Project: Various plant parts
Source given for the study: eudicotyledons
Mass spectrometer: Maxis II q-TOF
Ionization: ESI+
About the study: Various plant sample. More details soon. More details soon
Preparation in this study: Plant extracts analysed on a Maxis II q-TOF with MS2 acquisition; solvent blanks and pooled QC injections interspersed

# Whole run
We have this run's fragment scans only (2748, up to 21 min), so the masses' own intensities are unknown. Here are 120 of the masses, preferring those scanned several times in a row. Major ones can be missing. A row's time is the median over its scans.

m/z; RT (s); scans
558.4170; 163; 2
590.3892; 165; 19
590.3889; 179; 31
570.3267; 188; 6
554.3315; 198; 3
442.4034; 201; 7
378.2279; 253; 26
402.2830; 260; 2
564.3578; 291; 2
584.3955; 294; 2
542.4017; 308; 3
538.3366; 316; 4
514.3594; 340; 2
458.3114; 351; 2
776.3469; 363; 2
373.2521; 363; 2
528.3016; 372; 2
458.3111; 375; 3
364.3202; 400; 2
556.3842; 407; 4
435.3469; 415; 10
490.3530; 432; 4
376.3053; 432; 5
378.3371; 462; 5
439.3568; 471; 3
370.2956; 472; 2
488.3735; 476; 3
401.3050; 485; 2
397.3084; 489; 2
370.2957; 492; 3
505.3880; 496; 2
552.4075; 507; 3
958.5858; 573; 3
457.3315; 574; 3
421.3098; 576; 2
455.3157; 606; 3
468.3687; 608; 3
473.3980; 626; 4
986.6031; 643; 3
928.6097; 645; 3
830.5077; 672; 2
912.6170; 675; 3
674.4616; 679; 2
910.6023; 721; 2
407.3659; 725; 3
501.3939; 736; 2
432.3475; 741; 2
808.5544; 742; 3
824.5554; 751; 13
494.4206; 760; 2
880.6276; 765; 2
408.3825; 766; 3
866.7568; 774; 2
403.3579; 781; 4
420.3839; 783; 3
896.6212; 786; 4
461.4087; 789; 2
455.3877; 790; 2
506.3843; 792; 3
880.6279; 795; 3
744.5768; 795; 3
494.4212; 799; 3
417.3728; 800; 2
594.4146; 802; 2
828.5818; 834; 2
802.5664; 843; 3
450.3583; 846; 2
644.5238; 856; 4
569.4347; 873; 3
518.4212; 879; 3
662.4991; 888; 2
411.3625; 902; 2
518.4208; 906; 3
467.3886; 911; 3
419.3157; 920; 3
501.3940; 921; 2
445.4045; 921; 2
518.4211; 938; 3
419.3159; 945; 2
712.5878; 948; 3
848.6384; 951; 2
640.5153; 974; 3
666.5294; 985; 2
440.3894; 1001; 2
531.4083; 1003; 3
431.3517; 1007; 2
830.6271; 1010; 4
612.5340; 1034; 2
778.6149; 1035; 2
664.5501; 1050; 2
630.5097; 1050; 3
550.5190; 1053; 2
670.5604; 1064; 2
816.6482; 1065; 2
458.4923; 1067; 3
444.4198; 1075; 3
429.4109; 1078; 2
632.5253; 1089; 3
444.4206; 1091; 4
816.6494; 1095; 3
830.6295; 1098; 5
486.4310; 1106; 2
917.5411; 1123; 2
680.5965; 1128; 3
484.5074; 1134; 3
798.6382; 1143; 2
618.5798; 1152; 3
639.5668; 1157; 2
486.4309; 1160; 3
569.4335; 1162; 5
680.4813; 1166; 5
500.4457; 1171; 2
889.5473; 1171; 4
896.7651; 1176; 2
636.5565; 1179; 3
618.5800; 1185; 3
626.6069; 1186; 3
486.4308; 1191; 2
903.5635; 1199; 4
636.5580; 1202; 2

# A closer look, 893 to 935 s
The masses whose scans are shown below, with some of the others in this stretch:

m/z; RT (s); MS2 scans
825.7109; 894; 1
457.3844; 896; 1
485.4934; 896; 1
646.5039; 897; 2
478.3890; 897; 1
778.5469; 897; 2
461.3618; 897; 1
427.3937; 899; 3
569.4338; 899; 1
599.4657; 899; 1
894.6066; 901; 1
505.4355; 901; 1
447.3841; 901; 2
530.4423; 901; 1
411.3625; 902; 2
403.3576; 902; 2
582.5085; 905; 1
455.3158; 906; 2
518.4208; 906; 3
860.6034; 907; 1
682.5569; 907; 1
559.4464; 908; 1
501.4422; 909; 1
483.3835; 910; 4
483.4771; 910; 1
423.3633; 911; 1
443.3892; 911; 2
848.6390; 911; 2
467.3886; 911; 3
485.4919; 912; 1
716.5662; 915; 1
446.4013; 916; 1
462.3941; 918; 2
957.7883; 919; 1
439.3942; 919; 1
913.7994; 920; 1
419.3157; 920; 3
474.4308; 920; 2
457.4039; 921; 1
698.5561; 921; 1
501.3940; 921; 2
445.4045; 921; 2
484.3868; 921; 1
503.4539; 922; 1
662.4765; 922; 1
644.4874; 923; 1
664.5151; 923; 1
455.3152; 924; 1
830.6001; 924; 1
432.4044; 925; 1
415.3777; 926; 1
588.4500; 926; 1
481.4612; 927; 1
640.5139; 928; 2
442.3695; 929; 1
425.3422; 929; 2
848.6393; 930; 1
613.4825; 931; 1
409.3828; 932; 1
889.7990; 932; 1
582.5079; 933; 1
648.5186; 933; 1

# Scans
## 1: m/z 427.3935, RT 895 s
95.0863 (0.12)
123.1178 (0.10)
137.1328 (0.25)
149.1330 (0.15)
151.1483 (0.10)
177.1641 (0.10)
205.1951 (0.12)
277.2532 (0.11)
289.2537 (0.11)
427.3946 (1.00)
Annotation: Peaks explained: 289.2537 C20H33O+, 277.2532 C19H33O+, 205.1951 C15H25+, 151.1483 C11H19+, 137.1328 C10H17+, 95.0863 C7H11+. Ion formula C30H51O+; adduct and structure open.

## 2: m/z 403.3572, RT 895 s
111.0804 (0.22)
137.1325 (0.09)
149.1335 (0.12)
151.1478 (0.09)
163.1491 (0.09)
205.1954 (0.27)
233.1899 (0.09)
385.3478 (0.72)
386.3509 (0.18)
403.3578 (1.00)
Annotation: Assigned product ions: 385.3478 C27H45O+, 205.1954 C15H25+, 111.0804 C7H11O+. Ion formula C27H47O2+; adduct and structure open.

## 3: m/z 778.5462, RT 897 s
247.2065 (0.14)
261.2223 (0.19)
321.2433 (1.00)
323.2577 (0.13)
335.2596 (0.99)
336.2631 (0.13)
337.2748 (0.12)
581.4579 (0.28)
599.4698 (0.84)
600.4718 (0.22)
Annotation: Fragment formulas: 581.4579 C38H61O4+, 321.2433 C20H33O3+, 261.2223 C18H29O+, 247.2065 C17H27O+. Formula only (level 4): ion C44H76NO10+; adduct uncertain.

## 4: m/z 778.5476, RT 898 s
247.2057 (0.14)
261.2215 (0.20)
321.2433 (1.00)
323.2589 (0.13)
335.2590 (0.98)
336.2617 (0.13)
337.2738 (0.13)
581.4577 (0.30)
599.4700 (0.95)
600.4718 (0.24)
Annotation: Assigned ions: 581.4577 C38H61O4+, 335.2590 C21H35O3+, 323.2589 C20H35O3+, 321.2433 C20H33O3+, 261.2215 C18H29O+, 247.2057 C17H27O+. Level 4: C44H76NO10+.

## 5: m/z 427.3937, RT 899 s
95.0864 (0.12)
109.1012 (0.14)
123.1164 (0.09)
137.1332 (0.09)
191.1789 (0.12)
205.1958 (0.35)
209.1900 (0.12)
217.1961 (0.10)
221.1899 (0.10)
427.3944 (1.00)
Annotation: Peaks explained: 205.1958 C15H25+, 109.1012 C8H13+. C30H51O+; most likely C30H50O as [M+H]+. No structure assigned.

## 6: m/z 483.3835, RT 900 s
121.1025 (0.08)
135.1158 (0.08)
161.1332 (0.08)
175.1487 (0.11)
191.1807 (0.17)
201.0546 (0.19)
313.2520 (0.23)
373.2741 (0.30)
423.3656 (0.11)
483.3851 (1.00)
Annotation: Fragments: 373.2741 C24H37O3+, 313.2520 C22H33O+, 201.0546 C12H9O3+. Ion formula C32H51O3+; adduct and structure open. Class: Prenol lipids.
Ranked candidates for C32H50O3 [M+H]+: C=C(C)C1CCC2(C(=O)OCC)CCC3(C)C(CCC4C5(C)CCC(=O)C(C)(C)C5CCC43C)C12: 5%; C=C(C)C1CCC2(C)CCC3(C)C(CCC4C5(C)CCCC(C)(C(=O)OC(C)=O)C5CCC43C)C12: 4%; C=C(C)C1CCC2(COC(C)=O)CCC3(C)C(CCC4C5(C)CCC(=O)C(C)(C)C5CCC43C)C12: 4%; not listed: 87%

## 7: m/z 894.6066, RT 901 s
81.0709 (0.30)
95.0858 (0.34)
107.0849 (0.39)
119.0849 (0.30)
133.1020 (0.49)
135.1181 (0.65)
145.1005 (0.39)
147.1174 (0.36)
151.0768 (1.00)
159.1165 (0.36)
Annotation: Small ions: 145.1005 C11H13+, 119.0849 C9H11+, 107.0849 C8H11+, 95.0858 C7H11+.

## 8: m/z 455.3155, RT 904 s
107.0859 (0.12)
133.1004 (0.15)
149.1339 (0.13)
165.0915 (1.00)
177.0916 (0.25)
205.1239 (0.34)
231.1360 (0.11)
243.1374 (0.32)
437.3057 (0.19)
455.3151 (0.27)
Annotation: Assigned product ions: 437.3057 C29H41O3+, 243.1374 C16H19O2+, 177.0916 C11H13O2+, 165.0915 C10H13O2+, 107.0859 C8H11+. Ion formula C29H43O4+; adduct and structure open.
Ranked candidates: 13'-carboxy-alpha-tocotrienol, CC(=CCCC(C)=CCCC1(C)CCc2c(C)c(O)c(C)c(C)c2O1)CCC=C(C)C(=O)O as [M+H]+: 9%; COc1cc(C)c(OC)c(CC=C(C)CC(=O)C=C(C)CCC=C(C)CCC(O)C(C)(C)O)c1 as [M+H-H2O]+: 3%; not listed: 88%

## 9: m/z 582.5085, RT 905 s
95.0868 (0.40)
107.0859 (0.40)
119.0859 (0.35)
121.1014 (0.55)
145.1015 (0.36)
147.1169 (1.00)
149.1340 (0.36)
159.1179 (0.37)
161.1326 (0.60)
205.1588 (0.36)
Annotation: Fragments: 205.1588 C14H21O+, 145.1015 C11H13+, 107.0859 C8H11+. Best ion formula, uncertain: C35H68NO5+.

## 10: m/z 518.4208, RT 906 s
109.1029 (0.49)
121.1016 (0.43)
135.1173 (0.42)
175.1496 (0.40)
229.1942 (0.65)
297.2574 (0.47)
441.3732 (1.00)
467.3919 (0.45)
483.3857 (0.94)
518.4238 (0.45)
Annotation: Fragment formulas: 441.3732 C30H49O2+, 297.2574 C22H33+, 229.1942 C17H25+. C32H56NO4+; most likely C32H52O4 as [M+NH4]+. No structure assigned.

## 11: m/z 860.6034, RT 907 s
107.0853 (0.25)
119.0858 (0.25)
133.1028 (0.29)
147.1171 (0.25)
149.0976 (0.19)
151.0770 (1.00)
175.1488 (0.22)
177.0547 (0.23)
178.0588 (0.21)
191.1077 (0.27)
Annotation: Small ions: 119.0858 C9H11+, 107.0853 C8H11+.

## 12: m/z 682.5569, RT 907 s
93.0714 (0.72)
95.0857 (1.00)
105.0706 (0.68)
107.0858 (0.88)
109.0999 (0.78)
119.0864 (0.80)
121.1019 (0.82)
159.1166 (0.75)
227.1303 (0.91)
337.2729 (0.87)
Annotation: Small ions: 107.0858 C8H11+, 95.0857 C7H11+.

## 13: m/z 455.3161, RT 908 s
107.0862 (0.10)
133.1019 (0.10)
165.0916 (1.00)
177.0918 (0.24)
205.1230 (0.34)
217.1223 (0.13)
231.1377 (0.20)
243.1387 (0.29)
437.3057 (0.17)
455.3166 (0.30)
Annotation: Peaks explained: 243.1387 C16H19O2+, 205.1230 C13H17O2+, 177.0918 C11H13O2+, 165.0916 C10H13O2+. Ion formula C29H43O4+; adduct and structure open.
Ranked candidates: 13'-carboxy-alpha-tocotrienol, CC(=CCCC(C)=CCCC1(C)CCc2c(C)c(O)c(C)c(C)c2O1)CCC=C(C)C(=O)O as [M+H]+: 9%; COc1cc(C)c(OC)c(CC=C(C)CC(=O)C=C(C)CCC=C(C)CCC(O)C(C)(C)O)c1 as [M+H-H2O]+: 3%; not listed: 88%

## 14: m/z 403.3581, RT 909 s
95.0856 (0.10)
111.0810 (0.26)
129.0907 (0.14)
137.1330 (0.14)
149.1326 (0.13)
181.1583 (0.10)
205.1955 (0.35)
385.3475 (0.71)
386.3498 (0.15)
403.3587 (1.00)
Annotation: Fragments: 385.3475 C27H45O+, 205.1955 C15H25+, 111.0810 C7H11O+. Ion formula C27H47O2+; adduct and structure open.

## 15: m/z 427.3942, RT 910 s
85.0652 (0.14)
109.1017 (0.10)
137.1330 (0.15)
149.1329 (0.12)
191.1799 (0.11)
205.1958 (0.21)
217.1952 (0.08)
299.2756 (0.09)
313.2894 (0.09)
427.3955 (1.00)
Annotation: Peaks explained: 205.1958 C15H25+, 191.1799 C14H23+, 137.1330 C10H17+, 85.0652 C5H9O+. Ion formula C30H51O+; adduct and structure open.

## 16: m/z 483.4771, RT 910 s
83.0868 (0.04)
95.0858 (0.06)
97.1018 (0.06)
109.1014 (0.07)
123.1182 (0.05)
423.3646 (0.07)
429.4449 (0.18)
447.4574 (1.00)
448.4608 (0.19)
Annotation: Assigned ions: 447.4574 C31H59O+, 429.4449 C31H57+, 109.1014 C8H13+. C31H63O3+; most likely C31H62O3 as [M+H]+. No structure assigned.

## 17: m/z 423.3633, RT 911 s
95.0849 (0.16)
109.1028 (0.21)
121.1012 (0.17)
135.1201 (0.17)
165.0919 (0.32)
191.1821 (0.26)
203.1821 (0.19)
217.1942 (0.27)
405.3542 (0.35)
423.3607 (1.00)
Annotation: Best ion formula, uncertain: C30H47O+. A better scan would help confirm this.

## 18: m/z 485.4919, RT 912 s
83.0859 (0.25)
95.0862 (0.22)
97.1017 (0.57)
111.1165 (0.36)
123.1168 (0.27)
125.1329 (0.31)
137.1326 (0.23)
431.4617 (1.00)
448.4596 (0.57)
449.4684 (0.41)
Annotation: C31H65O3+; most likely C31H64O3 as [M+H]+. No structure assigned.

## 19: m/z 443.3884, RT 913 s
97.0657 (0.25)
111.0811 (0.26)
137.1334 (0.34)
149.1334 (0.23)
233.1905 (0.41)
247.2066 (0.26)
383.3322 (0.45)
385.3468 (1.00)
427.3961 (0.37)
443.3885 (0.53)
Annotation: Assigned ions: 385.3468 C27H45O+, 383.3322 C27H43O+, 233.1905 C16H25O+, 137.1334 C10H17+. Ion formula C30H51O2+; adduct and structure open.

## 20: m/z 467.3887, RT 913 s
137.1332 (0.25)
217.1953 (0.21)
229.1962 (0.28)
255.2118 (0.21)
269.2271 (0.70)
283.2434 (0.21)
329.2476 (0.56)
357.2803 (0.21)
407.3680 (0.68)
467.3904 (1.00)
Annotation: Fragments: 407.3680 C30H47+, 269.2271 C20H29+. Ion formula C32H51O2+; adduct and structure open.

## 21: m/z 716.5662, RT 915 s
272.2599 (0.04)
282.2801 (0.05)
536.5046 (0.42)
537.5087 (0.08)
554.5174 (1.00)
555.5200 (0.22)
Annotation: Best ion formula, uncertain: C40H78NO9+. The call may need more than this one scan.

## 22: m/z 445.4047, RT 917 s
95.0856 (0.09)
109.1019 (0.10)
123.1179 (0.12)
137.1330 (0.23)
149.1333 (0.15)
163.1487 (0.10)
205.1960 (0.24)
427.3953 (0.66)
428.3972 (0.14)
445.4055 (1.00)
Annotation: Assigned product ions: 427.3953 C30H51O+, 137.1330 C10H17+, 109.1019 C8H13+, 95.0856 C7H11+. Ion formula C30H53O2+; adduct and structure open.

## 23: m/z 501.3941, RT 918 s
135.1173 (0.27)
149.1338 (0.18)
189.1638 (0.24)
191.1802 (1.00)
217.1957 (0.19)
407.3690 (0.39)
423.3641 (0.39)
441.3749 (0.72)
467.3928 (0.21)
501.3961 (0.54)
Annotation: Fragments: 191.1802 C14H23+, 189.1638 C14H21+. Ion formula C32H53O4+; adduct and structure open.

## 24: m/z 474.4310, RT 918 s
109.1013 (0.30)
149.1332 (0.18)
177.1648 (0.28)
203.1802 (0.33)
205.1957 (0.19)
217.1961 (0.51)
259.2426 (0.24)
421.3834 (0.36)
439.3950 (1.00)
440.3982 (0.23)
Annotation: Fragments: 439.3950 C31H51O+, 421.3834 C31H49+, 259.2426 C19H31+, 205.1957 C15H25+, 109.1013 C8H13+. C31H56NO2+; most likely C31H52O2 as [M+NH4]+. No structure assigned.

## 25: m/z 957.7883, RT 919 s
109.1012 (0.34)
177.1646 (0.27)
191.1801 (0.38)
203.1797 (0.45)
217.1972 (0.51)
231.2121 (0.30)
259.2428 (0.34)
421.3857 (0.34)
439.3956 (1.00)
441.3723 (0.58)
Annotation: Assigned product ions: 441.3723 C30H49O2+, 191.1801 C14H23+, 109.1012 C8H13+. Best ion formula, uncertain: C63H105O6+. Class: Glycerolipids.

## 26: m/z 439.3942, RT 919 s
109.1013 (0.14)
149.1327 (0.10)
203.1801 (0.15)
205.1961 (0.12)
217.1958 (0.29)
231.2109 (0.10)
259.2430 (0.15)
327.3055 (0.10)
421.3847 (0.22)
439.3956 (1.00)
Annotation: Elutes with scan 24, and together they fit one molecule, C31H52O2, as [M+NH4]+ there and [M+H-H2O]+ here. The ion is then C31H51O+.

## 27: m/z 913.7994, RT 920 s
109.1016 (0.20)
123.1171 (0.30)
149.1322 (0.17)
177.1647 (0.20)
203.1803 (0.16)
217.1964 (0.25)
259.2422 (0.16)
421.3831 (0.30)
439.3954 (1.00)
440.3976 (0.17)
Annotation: Comes out with scan 24, and the two masses fit one molecule, C31H52O2, as [M+NH4]+ there and [2M+H]+ here. Without that clue: Small ions: 109.1016 C8H13+.

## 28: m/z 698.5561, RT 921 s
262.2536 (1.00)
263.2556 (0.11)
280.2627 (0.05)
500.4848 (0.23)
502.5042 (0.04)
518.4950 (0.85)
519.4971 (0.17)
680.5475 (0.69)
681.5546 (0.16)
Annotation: Assigned product ions: 680.5475 C40H74NO7+, 518.4950 C34H64NO2+, 280.2627 C18H34NO+, 262.2536 C18H32N+. C40H76NO8+; most likely C40H75NO8 as [M+H]+. No structure assigned.

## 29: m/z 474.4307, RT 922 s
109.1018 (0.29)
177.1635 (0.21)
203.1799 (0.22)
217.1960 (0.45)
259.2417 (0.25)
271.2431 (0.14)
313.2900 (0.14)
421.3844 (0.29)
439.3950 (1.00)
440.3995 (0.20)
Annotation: Peaks explained: 439.3950 C31H51O+, 421.3844 C31H49+, 313.2900 C23H37+, 259.2417 C19H31+, 177.1635 C13H21+, 109.1018 C8H13+. C31H56NO2+; most likely C31H52O2 as [M+NH4]+. No structure assigned.

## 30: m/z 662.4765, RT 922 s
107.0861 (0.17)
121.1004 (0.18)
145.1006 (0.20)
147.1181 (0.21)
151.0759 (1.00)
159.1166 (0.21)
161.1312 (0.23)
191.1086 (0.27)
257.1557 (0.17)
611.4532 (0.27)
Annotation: Small ions: 151.0759 C9H11O2+, 145.1006 C11H13+, 107.0861 C8H11+.

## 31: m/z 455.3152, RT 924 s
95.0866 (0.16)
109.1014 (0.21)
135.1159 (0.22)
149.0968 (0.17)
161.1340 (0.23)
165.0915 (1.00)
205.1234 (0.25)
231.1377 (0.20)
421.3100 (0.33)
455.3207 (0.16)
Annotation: Fragments: 231.1377 C15H19O2+, 165.0915 C10H13O2+, 149.0968 C10H13O+, 109.1014 C8H13+. Ion formula C29H43O4+; adduct and structure open.
Ranked candidates for C29H42O4 [M+H]+: 13'-carboxy-alpha-tocotrienol, CC(=CCCC(C)=CCCC1(C)CCc2c(C)c(O)c(C)c(C)c2O1)CCC=C(C)C(=O)O: 14%; not listed: 86%

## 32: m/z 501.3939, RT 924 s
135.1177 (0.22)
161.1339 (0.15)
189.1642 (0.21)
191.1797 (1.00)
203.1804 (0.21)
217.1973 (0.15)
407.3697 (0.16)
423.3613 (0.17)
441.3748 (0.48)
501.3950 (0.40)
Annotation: Peaks explained: 191.1797 C14H23+, 189.1642 C14H21+. Ion formula C32H53O4+; adduct and structure open. Class: Prenol lipids.

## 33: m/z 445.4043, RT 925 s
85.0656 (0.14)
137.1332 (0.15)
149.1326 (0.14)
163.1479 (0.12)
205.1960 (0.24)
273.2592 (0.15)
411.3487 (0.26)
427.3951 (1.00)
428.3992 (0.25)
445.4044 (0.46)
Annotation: Assigned product ions: 427.3951 C30H51O+, 205.1960 C15H25+, 137.1332 C10H17+, 85.0656 C5H9O+. C30H53O2+; most likely C30H52O2 as [M+H]+. No structure assigned.

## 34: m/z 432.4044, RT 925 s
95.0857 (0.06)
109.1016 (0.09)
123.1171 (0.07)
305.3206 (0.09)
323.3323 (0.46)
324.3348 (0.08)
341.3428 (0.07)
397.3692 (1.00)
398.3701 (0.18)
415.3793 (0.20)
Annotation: Assigned ions: 415.3793 C25H51O4+, 397.3692 C25H49O3+, 305.3206 C22H41+, 109.1016 C8H13+. A weak lead: MG 22:0, C25H50O4, [M+NH4]+.

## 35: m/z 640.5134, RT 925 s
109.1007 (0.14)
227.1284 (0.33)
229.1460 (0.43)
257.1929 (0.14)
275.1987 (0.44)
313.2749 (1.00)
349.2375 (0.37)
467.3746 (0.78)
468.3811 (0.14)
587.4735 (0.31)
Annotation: Assigned ions: 467.3746 C28H51O5+, 349.2375 C21H33O4+, 313.2749 C19H37O3+, 227.1284 C12H19O4+. Ion formula C37H70NO7+; adduct and structure open.

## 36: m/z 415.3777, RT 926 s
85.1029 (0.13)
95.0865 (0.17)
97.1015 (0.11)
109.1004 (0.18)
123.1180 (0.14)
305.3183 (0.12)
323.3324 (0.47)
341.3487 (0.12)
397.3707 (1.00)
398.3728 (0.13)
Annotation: Comes out with scan 34, and together they fit one molecule, C25H50O4, as [M+NH4]+ there and [M+H]+ here. That would make the ion C25H51O4+.

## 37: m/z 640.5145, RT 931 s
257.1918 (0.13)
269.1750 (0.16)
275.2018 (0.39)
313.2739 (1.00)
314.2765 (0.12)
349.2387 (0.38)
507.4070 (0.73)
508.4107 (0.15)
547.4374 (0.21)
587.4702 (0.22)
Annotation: Assigned ions: 547.4374 C34H59O5+, 349.2387 C21H33O4+, 313.2739 C19H37O3+, 275.2018 C18H27O2+. Ion formula C37H70NO7+; adduct and structure open.

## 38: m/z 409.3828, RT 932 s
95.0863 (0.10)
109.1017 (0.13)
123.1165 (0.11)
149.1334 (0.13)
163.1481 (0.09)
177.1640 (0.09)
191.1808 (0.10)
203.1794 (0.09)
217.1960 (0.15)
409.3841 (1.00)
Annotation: Assigned ions: 217.1960 C16H25+, 109.1017 C8H13+, 95.0863 C7H11+. Ion formula C30H49+; adduct and structure open.

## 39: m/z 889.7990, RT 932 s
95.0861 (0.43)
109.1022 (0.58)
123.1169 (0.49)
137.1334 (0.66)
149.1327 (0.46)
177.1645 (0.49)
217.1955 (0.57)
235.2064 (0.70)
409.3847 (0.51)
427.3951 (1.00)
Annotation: Small ions: 95.0861 C7H11+.

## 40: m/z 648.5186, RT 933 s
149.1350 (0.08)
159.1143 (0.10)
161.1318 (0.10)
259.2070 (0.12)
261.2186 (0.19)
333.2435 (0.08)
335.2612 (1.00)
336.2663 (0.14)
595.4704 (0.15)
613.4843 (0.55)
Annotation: Assigned ions: 613.4843 C39H65O5+, 595.4704 C39H63O4+, 333.2435 C21H33O3+. Ion formula C39H70NO6+; adduct and structure open.

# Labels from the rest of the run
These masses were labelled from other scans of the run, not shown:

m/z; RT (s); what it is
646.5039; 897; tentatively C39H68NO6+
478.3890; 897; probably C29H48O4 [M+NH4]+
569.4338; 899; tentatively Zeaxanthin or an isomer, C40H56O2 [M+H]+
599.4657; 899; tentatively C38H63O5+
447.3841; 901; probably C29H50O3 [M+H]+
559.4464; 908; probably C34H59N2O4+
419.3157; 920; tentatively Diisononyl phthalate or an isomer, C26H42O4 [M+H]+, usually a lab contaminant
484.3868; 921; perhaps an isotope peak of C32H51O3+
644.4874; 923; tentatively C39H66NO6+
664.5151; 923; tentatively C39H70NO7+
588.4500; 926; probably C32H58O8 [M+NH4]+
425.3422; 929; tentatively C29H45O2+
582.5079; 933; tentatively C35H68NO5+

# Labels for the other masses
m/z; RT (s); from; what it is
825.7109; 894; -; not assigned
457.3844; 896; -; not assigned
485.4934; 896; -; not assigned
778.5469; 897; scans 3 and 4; C44H76NO10+
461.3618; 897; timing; probably [M+H]+ of the molecule that gives 478.3890 (C29H48O4)
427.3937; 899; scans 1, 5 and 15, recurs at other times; probably C30H50O [M+H]+ (perhaps background, or a peak's tail)
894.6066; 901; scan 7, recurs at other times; not assigned (perhaps background, or a peak's tail)
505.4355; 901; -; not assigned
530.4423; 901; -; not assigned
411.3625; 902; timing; probably [M+H-2H2O]+ of the molecule that gives 447.3841 (C29H50O3)
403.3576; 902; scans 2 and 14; C27H47O2+
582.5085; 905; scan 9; tentatively C35H68NO5+
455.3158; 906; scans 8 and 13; C29H43O4+
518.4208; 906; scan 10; probably C32H52O4 [M+NH4]+
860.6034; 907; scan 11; not assigned
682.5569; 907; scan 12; not assigned
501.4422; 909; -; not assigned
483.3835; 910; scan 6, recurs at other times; C32H51O3+ (perhaps background, or a peak's tail)
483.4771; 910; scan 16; probably C31H62O3 [M+H]+
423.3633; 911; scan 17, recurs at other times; tentatively C30H47O+ (perhaps background, or a peak's tail)
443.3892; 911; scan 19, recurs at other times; C30H51O2+ (perhaps background, or a peak's tail)
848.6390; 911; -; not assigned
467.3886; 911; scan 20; C32H51O2+
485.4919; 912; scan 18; probably C31H64O3 [M+H]+
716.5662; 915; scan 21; tentatively C40H78NO9+
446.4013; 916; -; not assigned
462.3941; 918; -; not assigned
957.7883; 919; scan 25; tentatively C63H105O6+
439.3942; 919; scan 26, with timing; probably [M+H-H2O]+ of the molecule that gives 474.4308 (C31H52O2)
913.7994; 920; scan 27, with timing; probably [2M+H]+ of the molecule that gives 474.4308 (C31H52O2)
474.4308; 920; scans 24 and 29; probably C31H52O2 [M+NH4]+
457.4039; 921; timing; probably [M+H]+ of the molecule that gives 474.4308 (C31H52O2)
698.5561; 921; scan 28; probably C40H75NO8 [M+H]+
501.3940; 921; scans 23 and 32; C32H53O4+
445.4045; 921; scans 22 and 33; probably C30H52O2 [M+H]+
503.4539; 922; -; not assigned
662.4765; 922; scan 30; not assigned
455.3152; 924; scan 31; C29H43O4+
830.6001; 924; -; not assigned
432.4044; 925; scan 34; tentatively MG 22:0, C25H50O4 [M+NH4]+
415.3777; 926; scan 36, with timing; probably [M+H]+ of the molecule that gives 432.4044 (tentatively MG 22:0)
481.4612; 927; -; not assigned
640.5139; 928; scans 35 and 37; C37H70NO7+
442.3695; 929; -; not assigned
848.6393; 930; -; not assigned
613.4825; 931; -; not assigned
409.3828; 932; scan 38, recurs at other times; C30H49+ (perhaps background, or a peak's tail)
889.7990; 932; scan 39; not assigned
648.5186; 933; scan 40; C39H70NO6+

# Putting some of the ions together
- At 897 s, 2 masses probably come from one molecule, C29H48O4: 478.3890 [M+NH4]+ and 461.3618 [M+H]+.
- At 901 s, 2 masses probably come from one molecule, C29H50O3: 447.3841 [M+H]+ and 411.3625 [M+H-2H2O]+.
- At 920 s, 4 masses probably come from one molecule, C31H52O2: 474.4308 [M+NH4]+, 457.4039 [M+H]+, 439.3942 [M+H-H2O]+ and 913.7994 [2M+H]+.
- At 925 s, 2 masses probably come from one molecule, tentatively MG 22:0 (C25H50O4): 432.4044 [M+NH4]+ and 415.3777 [M+H]+.